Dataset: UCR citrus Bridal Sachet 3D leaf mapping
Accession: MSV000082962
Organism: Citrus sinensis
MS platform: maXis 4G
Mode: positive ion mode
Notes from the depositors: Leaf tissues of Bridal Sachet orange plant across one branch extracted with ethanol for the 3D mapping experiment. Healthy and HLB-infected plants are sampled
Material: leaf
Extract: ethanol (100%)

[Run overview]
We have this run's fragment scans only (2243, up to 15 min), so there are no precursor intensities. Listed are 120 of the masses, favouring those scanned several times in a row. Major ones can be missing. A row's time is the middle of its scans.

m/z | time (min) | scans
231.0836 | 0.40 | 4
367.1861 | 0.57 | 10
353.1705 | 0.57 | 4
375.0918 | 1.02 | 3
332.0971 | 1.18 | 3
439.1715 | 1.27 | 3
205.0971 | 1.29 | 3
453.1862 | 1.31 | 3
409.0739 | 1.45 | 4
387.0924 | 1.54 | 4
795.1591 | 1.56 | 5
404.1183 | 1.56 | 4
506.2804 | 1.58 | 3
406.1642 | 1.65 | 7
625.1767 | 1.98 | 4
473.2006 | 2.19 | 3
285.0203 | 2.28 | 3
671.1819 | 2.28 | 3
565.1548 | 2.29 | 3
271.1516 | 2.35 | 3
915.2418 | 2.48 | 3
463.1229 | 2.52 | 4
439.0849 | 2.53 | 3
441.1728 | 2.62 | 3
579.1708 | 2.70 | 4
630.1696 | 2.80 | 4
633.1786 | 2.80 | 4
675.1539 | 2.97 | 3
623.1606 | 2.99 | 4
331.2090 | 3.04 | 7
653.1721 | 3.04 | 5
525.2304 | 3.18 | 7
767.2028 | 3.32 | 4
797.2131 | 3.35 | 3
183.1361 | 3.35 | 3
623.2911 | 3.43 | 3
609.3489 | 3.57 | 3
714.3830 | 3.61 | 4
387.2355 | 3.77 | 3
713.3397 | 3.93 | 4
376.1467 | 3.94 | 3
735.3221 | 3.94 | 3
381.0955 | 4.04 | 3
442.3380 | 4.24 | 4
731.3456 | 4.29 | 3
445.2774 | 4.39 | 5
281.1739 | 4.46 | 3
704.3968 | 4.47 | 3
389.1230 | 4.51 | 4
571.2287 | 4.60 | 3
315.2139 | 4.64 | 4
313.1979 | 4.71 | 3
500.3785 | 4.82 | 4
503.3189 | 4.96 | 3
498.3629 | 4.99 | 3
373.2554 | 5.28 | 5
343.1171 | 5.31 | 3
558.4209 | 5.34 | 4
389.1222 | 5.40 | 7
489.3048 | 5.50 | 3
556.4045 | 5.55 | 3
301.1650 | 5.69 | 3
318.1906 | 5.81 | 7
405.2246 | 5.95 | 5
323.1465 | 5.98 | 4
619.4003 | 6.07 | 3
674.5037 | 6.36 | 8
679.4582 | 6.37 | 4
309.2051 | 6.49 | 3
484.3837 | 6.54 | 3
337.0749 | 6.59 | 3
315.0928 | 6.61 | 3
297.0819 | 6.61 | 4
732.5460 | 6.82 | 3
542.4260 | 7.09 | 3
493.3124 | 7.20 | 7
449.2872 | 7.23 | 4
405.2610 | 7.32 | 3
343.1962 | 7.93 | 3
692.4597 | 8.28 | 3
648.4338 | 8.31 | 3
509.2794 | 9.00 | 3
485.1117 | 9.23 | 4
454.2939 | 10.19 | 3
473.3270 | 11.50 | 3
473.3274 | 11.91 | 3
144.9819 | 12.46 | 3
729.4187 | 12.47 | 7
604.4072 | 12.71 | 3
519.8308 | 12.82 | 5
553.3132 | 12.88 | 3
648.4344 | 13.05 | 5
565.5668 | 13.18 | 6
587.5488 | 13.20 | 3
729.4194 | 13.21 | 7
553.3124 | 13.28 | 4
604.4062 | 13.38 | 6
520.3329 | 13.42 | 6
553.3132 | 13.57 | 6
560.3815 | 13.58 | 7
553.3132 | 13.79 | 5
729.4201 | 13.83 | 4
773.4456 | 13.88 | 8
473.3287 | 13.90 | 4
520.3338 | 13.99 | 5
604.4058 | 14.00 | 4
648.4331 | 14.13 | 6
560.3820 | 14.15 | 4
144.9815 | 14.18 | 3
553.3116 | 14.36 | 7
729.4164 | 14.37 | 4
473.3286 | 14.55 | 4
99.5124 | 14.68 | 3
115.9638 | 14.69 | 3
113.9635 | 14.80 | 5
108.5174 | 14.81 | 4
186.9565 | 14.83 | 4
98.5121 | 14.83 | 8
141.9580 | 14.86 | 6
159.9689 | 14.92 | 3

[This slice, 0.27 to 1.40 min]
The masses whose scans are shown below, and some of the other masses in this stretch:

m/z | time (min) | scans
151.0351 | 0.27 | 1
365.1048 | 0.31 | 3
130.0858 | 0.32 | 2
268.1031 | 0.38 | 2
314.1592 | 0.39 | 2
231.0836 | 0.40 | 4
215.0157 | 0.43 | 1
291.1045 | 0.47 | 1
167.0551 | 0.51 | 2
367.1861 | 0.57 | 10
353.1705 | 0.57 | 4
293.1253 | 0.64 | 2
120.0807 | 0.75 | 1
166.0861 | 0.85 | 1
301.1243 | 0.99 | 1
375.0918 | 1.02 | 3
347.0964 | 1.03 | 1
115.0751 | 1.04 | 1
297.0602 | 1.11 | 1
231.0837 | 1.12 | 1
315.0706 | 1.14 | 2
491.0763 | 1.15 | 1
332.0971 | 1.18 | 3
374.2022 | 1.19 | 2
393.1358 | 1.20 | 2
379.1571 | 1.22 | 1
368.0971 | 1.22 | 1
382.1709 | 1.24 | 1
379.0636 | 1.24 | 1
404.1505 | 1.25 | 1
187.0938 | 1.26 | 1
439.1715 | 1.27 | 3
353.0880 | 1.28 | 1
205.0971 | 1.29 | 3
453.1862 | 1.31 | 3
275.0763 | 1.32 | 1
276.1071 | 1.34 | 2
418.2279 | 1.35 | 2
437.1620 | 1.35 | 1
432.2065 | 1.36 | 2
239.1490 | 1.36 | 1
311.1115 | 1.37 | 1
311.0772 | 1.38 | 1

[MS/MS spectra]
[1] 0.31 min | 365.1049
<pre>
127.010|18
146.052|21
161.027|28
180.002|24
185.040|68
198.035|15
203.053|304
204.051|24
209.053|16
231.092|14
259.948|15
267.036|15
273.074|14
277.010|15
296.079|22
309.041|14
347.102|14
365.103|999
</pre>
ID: Ion C12H22NaO11+, likely [M+Na]+ of C12H22O11; structure open.
Peak assignments: m/z 185.040 C6H10NaO5+; m/z 203.053 C6H12NaO6+; m/z 267.036 C8H11O10+; m/z 309.041 C8H14NaO11+; m/z 365.103 C12H22NaO11+ precursor

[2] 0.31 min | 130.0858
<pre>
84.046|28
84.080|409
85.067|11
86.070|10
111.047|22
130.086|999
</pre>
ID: Ion C6H12NO2+, likely [M+H]+ of C6H11NO2; structure open. Class: Carboxylic acids and derivatives.
Possible structures for C6H11NO2 [M+H]+ (probability): cycloleucine, NC1(C(=O)O)CCCC1: 9%; Pipecolic acid, O=C(O)C1CCCCN1: 4%; not listed: 87%
Peak assignments: m/z 84.080 C5H10N+; m/z 130.086 C6H12NO2+ precursor

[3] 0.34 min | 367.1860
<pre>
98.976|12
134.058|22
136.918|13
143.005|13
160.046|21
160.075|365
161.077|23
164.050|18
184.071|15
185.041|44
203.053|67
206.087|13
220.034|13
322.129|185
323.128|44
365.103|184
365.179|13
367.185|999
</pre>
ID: Ion C18H27N2O6+, likely [M+H]+ of C18H26N2O6; structure open. This scan alone may not settle the call.
Possible structures for C18H26N2O6 [M+H]+ (probability): CN(C)CCc1c[nH]c2ccc(OC3OC(CO)C(O)C(O)C3O)cc12: 40%; CN(C)CCc1c[nH]c2cc(OC3OC(CO)C(O)C(O)C3O)ccc12: 15%; CN(C)CCc1c[nH]c2cccc(OC3(CO)OC(CO)C(O)C3O)c12: 4%; not listed: 41%
Peak assignments: m/z 160.075 C10H10NO+; m/z 203.053 C8H11O6+; m/z 322.129 C16H20NO6+; m/z 367.185 C18H27N2O6+ precursor

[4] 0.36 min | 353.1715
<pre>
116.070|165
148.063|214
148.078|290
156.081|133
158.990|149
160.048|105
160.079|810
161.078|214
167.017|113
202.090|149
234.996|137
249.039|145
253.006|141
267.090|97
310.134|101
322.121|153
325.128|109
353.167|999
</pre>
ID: The ion is C17H25N2O6+. This scan alone may not settle the call.

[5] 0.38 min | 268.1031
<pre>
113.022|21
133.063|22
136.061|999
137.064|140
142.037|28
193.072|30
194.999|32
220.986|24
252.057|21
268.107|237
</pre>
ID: Ion C10H14N5O4+, likely [M+H]+ of C10H13N5O4; structure open.
Possible structures for C10H13N5O4 [M+H]+ (probability): Adenosine, Nc1ncnc2c1ncn2C1OC(CO)C(O)C1O: 22%; 2-(6-aminopurin-9-yl)-5-methoxyoxolane-3,4-diol, COC1OC(n2cnc3c(N)ncnc32)C(O)C1O: 7%; not listed: 71%
Peak assignments: m/z 136.061 C5H6N5+

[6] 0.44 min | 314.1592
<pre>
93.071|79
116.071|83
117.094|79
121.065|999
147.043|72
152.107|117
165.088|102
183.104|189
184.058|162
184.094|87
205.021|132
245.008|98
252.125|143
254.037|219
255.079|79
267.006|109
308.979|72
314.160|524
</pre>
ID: Ion C15H24NO6+, likely [M+H]+ of C15H23NO6; structure open. This scan alone may not settle the call.
Possible structures for C15H23NO6 [M+H]+ (probability): CNCCc1ccc(OC2OC(CO)C(O)C(O)C2O)cc1 (in silico): 15%; not listed: 85%
Peak assignments: m/z 116.071 C5H10NO2+; m/z 121.065 C8H9O+; m/z 147.043 C9H7O2+; m/z 152.107 C9H14NO+; m/z 184.094 C9H14NO3+; m/z 314.160 C15H24NO6+ precursor

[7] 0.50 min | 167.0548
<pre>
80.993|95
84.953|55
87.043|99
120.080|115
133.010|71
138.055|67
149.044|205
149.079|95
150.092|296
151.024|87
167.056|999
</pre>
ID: Neutral losses: H2O to 149.044. Fragments with one fitting formula: 87.043 C4H7O2+.

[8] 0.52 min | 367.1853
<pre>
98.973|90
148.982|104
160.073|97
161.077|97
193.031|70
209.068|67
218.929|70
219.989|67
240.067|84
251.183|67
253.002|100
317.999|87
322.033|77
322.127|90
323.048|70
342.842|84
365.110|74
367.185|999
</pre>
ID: The ion is C18H27N2O6+. This scan alone may not settle the call.

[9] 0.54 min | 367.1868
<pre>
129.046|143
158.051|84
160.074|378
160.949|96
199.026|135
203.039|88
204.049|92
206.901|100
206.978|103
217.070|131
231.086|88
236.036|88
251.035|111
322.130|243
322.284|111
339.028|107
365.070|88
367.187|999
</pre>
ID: The ion is C18H27N2O6+. This scan alone may not settle the call.

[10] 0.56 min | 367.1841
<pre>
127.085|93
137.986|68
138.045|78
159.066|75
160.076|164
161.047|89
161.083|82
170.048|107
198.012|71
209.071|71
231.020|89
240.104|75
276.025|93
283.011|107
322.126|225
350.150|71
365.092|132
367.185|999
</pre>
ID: The ion is C18H27N2O6+. This scan alone may not settle the call.

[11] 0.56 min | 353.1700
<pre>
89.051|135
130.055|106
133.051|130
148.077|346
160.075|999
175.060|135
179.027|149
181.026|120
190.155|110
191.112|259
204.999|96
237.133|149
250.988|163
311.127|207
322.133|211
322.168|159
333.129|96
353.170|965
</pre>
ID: The ion is C17H25N2O6+. This scan alone may not settle the call.

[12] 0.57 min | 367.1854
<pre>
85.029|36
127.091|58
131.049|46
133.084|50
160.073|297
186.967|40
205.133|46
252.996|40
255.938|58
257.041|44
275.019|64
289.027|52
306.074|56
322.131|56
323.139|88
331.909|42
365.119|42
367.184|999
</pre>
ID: The ion is C18H27N2O6+. This scan alone may not settle the call.

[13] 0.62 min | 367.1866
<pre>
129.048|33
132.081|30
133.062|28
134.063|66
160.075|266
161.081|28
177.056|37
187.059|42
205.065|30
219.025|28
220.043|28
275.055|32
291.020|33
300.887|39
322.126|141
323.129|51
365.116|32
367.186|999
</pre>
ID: Ion C18H27N2O6+, likely [M+H]+ of C18H26N2O6; structure open. This scan alone may not settle the call.
Possible structures for C18H26N2O6 [M+H]+ (probability): CN(C)CCc1c[nH]c2ccc(OC3OC(CO)C(O)C(O)C3O)cc12: 48%; CN(C)CCc1c[nH]c2cc(OC3OC(CO)C(O)C(O)C3O)ccc12: 17%; not listed: 35%
Peak assignments: m/z 132.081 C9H10N+; m/z 160.075 C10H10NO+; m/z 187.059 C8H11O5+; m/z 205.065 C15H9O+; m/z 322.126 C16H20NO6+; m/z 367.186 C18H27N2O6+ precursor

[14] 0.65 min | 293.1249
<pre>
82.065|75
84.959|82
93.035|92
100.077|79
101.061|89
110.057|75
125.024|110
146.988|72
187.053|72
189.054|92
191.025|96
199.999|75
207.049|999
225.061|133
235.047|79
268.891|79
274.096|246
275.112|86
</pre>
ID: Neutral losses: C5H8 to 225.061. Fragments with one fitting formula: 100.077 C5H10NO+. Formula candidates: C13H17N4O4+, score 0.13.

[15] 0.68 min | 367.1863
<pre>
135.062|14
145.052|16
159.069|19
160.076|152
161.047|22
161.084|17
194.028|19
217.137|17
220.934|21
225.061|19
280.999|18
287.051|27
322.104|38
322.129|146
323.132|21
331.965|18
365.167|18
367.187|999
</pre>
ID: Tentative composition C18H27N2O6+.
Possible structures for C18H26N2O6 [M+H]+ (probability): COc1ccc2c(c1)c(CN(C)C)cn2C1OC(CO)C(O)C(O)C1O (in silico): 9%; CN(C)CCc1c[nH]c2ccc(OC3OC(CO)C(O)C(O)C3O)cc12: 3%; not listed: 88%
Peak assignments: m/z 160.076 C10H10NO+; m/z 322.129 C16H20NO6+; m/z 367.187 C18H27N2O6+ precursor

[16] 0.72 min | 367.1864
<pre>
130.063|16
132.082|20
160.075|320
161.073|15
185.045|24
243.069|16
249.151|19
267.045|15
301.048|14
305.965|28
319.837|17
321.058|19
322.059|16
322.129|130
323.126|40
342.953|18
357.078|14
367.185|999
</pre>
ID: Tentative composition C18H27N2O6+. This scan alone may not settle the call.
Possible structures for C18H26N2O6 [M+H]+ (probability): CN(C)CCc1c[nH]c2ccc(OC3OC(CO)C(O)C(O)C3O)cc12: 18%; not listed: 82%
Peak assignments: m/z 160.075 C10H10NO+; m/z 185.045 C8H9O5+; m/z 322.129 C16H20NO6+; m/z 367.185 C18H27N2O6+ precursor

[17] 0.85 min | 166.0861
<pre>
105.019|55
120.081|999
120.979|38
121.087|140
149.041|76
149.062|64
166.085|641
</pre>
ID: [M+H]+ of C9H11NO2: Phenylalanine, NC(Cc1ccccc1)C(=O)O.
Possible structures for C9H11NO2 [M+H]+ (probability): Phenylalanine, NC(Cc1ccccc1)C(=O)O: 92%; not listed: 8%
Peak assignments: m/z 120.081 C8H10N+ phenylalanine immonium; m/z 166.085 C9H12NO2+ precursor

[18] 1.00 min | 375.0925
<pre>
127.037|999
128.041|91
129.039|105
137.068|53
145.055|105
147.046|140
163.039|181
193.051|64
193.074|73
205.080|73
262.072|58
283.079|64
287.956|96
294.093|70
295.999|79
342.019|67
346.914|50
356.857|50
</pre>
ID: Tentative composition C15H19O11+. This scan alone may not settle the call.
Peak assignments: m/z 127.037 C6H7O3+; m/z 163.039 C9H7O3+; m/z 283.079 C13H15O7+

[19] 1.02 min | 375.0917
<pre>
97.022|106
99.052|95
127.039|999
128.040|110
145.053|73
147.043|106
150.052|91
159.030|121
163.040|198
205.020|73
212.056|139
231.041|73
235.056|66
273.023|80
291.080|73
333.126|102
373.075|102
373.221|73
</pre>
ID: Tentative composition C15H19O11+. This scan alone may not settle the call.
Peak assignments: m/z 127.039 C6H7O3+; m/z 147.043 C9H7O2+; m/z 273.023 C10H9O9+

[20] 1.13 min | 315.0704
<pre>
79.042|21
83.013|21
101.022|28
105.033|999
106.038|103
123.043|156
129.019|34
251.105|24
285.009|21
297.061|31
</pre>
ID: [M+H]+ of C13H14O9; best candidate, uncertain: 2-benzoyloxy-3,4,5-trihydroxyhexanedioic acid, O=C(OC(C(=O)O)C(O)C(O)C(O)C(=O)O)c1ccccc1.
Possible structures for C13H14O9 [M+H]+ (probability): 2-benzoyloxy-3,4,5-trihydroxyhexanedioic acid, O=C(OC(C(=O)O)C(O)C(O)C(O)C(=O)O)c1ccccc1: 64%; not listed: 36%
Peak assignments: m/z 105.033 C7H5O+; m/z 123.043 C7H7O2+

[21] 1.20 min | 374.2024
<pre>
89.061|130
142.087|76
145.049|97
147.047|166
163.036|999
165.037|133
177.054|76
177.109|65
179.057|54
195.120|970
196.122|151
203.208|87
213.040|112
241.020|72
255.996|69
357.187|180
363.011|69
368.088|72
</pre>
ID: The ion is C14H32NO10+. This scan alone may not settle the call. Some main peaks are unassigned, so the spectrum may be mixed.

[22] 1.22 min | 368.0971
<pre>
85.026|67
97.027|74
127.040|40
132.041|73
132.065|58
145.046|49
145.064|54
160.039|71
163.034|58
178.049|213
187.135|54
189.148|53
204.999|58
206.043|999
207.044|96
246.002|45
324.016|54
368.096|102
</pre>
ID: Ion C16H18NO9+, likely [M+H]+ of C16H17NO9; structure open.
Possible structures for C16H17NO9 [M+H]+ (probability): Xanthurenate-8-O-glucoside, O=C(O)c1cc(O)c2cccc(OC3OC(CO)C(O)C(O)C3O)c2n1: 15%; not listed: 85%
Peak assignments: m/z 97.027 C5H5O2+; m/z 132.065 C5H10NO3+; m/z 145.064 C10H9O+; m/z 160.039 C9H6NO2+; m/z 178.049 C9H8NO3+; m/z 204.999 C6H5O8+; m/z 206.043 C10H8NO4+; m/z 368.096 C16H18NO9+ precursor

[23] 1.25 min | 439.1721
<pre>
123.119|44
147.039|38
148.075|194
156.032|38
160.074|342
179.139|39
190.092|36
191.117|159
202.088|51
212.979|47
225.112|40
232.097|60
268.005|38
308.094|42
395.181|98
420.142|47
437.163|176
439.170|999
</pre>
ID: Ion C20H27N2O9+, likely [M+H]+ of C20H26N2O9; structure open. This scan alone may not settle the call.
Possible structures for C20H26N2O9 [M+H]+ (probability): CNCCc1c[nH]c2ccc(OC3OC(COC(=O)CC(=O)O)C(O)C(O)C3O)cc12 (in silico): 16%; not listed: 84%
Peak assignments: m/z 147.039 C4H7N2O4+; m/z 148.075 C9H10NO+; m/z 160.074 C10H10NO+; m/z 179.139 C7H19N2O3+; m/z 191.117 C11H15N2O+; m/z 225.112 C12H17O4+; m/z 232.097 C13H14NO3+; m/z 308.094 C11H18NO9+; m/z 395.181 C19H27N2O7+

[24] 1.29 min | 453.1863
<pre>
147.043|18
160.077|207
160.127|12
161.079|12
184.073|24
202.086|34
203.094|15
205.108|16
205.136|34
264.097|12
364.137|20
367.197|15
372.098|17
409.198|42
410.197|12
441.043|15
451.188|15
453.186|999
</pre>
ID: The ion is C21H29N2O9+. This scan alone may not settle the call.

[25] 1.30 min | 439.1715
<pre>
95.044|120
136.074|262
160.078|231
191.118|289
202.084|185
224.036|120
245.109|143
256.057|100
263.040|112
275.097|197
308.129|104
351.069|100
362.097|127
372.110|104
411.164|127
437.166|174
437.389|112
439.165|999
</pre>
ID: Ion C20H27N2O9+, likely [M+H]+ of C20H26N2O9; structure open. This scan alone may not settle the call.
Possible structures for C20H26N2O9 [M+H]+ (probability): CNCCc1c[nH]c2ccc(OC3OC(COC(=O)CC(=O)O)C(O)C(O)C3O)cc12 (in silico): 16%; not listed: 84%
Peak assignments: m/z 136.074 C8H10NO+; m/z 191.118 C11H15N2O+; m/z 202.084 C12H12NO2+; m/z 245.109 C17H13N2+; m/z 263.040 C9H11O9+; m/z 308.129 C19H18NO3+; m/z 351.069 C16H15O9+; m/z 372.110 C19H18NO7+; m/z 439.165 C20H27N2O9+ precursor

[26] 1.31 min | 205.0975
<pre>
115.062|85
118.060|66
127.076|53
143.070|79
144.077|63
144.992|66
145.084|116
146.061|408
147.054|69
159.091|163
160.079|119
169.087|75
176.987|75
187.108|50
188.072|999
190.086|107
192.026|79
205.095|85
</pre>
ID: Ion C11H13N2O2+, likely [M+H]+ of C11H12N2O2; structure open.
Possible structures for C11H12N2O2 [M+H]+ (probability): Tryptophan, NC(Cc1c[nH]c2ccccc12)C(=O)O: 24%; 2-(1H-indol-3-ylmethylamino)acetic acid, O=C(O)CNCc1c[nH]c2ccccc12: 12%; not listed: 64%
Peak assignments: m/z 147.054 C8H7N2O+; m/z 159.091 C10H11N2+; m/z 188.072 C11H10NO2+; m/z 205.095 C11H13N2O2+ precursor

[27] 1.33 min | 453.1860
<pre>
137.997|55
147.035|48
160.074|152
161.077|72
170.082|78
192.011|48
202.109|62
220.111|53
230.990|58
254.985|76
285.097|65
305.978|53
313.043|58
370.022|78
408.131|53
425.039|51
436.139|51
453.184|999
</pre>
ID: Ion C21H29N2O9+, likely [M+H]+ of C21H28N2O9; structure open. This scan alone may not settle the call.
Peak assignments: m/z 160.074 C10H10NO+; m/z 170.082 C8H12NO3+; m/z 220.111 C16H14N+; m/z 285.097 C13H17O7+; m/z 408.131 C19H22NO9+; m/z 453.184 C21H29N2O9+ precursor

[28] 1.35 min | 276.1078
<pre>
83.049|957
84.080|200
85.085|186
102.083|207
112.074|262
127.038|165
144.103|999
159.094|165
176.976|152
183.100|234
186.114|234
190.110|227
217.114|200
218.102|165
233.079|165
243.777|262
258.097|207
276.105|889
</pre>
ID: Tentative composition C11H18NO7+. This scan alone may not settle the call.
Peak assignments: m/z 83.049 C5H7O+; m/z 84.080 C5H10N+; m/z 127.038 C6H7O3+; m/z 144.103 C7H14NO2+; m/z 183.100 C10H15O3+; m/z 218.102 C9H16NO5+; m/z 258.097 C11H16NO6+; m/z 276.105 C11H18NO7+ precursor

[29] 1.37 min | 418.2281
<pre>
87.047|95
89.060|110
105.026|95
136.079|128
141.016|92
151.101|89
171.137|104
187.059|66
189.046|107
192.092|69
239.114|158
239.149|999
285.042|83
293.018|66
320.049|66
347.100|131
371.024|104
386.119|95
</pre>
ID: Ion C16H36NO11+, likely [M+NH4]+ of C16H32O11; structure open. Class: Organooxygen compounds. This scan alone may not settle the call.
Possible structures for C16H32O11 [M+NH4]+ (probability): OCCOCCOCCOCCOCCOC1OC(CO)C(O)C(O)C1O (in silico): 18%; not listed: 82%
Peak assignments: m/z 89.060 C4H9O2+; m/z 141.016 C6H5O4+; m/z 171.137 C10H19O2+; m/z 187.059 C8H11O5+; m/z 239.149 C10H23O6+

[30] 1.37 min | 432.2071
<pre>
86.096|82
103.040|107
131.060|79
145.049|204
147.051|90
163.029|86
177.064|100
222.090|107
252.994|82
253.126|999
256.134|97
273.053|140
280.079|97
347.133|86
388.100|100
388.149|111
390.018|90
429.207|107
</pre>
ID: Ion C16H34NO12+, likely [M+NH4]+ of C16H30O12; structure open. This scan alone may not settle the call.
Peak assignments: m/z 145.049 C6H9O4+; m/z 222.090 C15H12NO+; m/z 253.126 C10H21O7+; m/z 347.133 C15H23O9+

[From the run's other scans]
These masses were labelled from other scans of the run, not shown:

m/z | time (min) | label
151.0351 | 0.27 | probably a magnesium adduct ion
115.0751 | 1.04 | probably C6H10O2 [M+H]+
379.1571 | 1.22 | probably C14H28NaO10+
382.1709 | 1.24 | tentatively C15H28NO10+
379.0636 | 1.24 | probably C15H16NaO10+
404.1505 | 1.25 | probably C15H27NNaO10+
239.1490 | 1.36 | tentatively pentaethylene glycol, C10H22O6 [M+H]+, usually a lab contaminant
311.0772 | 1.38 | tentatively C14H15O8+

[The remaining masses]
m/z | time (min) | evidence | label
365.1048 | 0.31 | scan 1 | probably C12H22O11 [M+Na]+
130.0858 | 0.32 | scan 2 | probably C6H11NO2 [M+H]+
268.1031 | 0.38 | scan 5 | probably C10H13N5O4 [M+H]+
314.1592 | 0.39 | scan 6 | probably C15H23NO6 [M+H]+
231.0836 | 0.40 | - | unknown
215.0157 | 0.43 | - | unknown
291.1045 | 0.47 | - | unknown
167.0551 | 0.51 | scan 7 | unknown
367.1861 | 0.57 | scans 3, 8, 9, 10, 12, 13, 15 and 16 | probably C18H26N2O6 [M+H]+
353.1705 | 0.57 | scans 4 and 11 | probably C17H25N2O6+
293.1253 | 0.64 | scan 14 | unknown
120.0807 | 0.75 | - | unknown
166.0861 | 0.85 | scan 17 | Phenylalanine, C9H11NO2 [M+H]+
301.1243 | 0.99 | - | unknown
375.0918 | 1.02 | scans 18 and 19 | tentatively C15H19O11+
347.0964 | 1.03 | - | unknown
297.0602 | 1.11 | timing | probably [M+H-H2O]+ of the molecule that gives 315.0706 (C13H14O9)
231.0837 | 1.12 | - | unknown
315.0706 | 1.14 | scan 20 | tentatively 2-benzoyloxy-3,4,5-trihydroxyhexanedioic acid, C13H14O9 [M+H]+
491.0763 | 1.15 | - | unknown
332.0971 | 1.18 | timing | probably [M+NH4]+ of the molecule that gives 315.0706 (C13H14O9)
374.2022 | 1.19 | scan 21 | probably C14H32NO10+ (the spectrum may be mixed), in a PEG-type series, so probably a contaminant
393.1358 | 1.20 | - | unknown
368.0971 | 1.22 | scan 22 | probably C16H17NO9 [M+H]+
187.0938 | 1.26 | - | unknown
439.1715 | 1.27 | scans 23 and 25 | probably C20H26N2O9 [M+H]+
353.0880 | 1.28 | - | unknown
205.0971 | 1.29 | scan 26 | probably C11H12N2O2 [M+H]+
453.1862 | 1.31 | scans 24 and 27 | probably C21H28N2O9 [M+H]+
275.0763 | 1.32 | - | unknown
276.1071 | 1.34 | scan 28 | tentatively C11H18NO7+
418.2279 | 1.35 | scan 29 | probably C16H32O11 [M+NH4]+, in a PEG-type series, so probably a contaminant
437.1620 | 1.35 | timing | probably [M+Na]+ of the molecule that gives 432.2065 (C16H30O12)
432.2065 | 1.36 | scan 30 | probably C16H30O12 [M+NH4]+
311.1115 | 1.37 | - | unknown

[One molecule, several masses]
- At 1.14 min, 3 masses probably come from one molecule, tentatively 2-benzoyloxy-3,4,5-trihydroxyhexanedioic acid (C13H14O9): 315.0706 [M+H]+, 332.0971 [M+NH4]+ and 297.0602 [M+H-H2O]+.
- At 1.36 min, 2 masses probably come from one molecule, C16H30O12: 432.2065 [M+NH4]+ and 437.1620 [M+Na]+.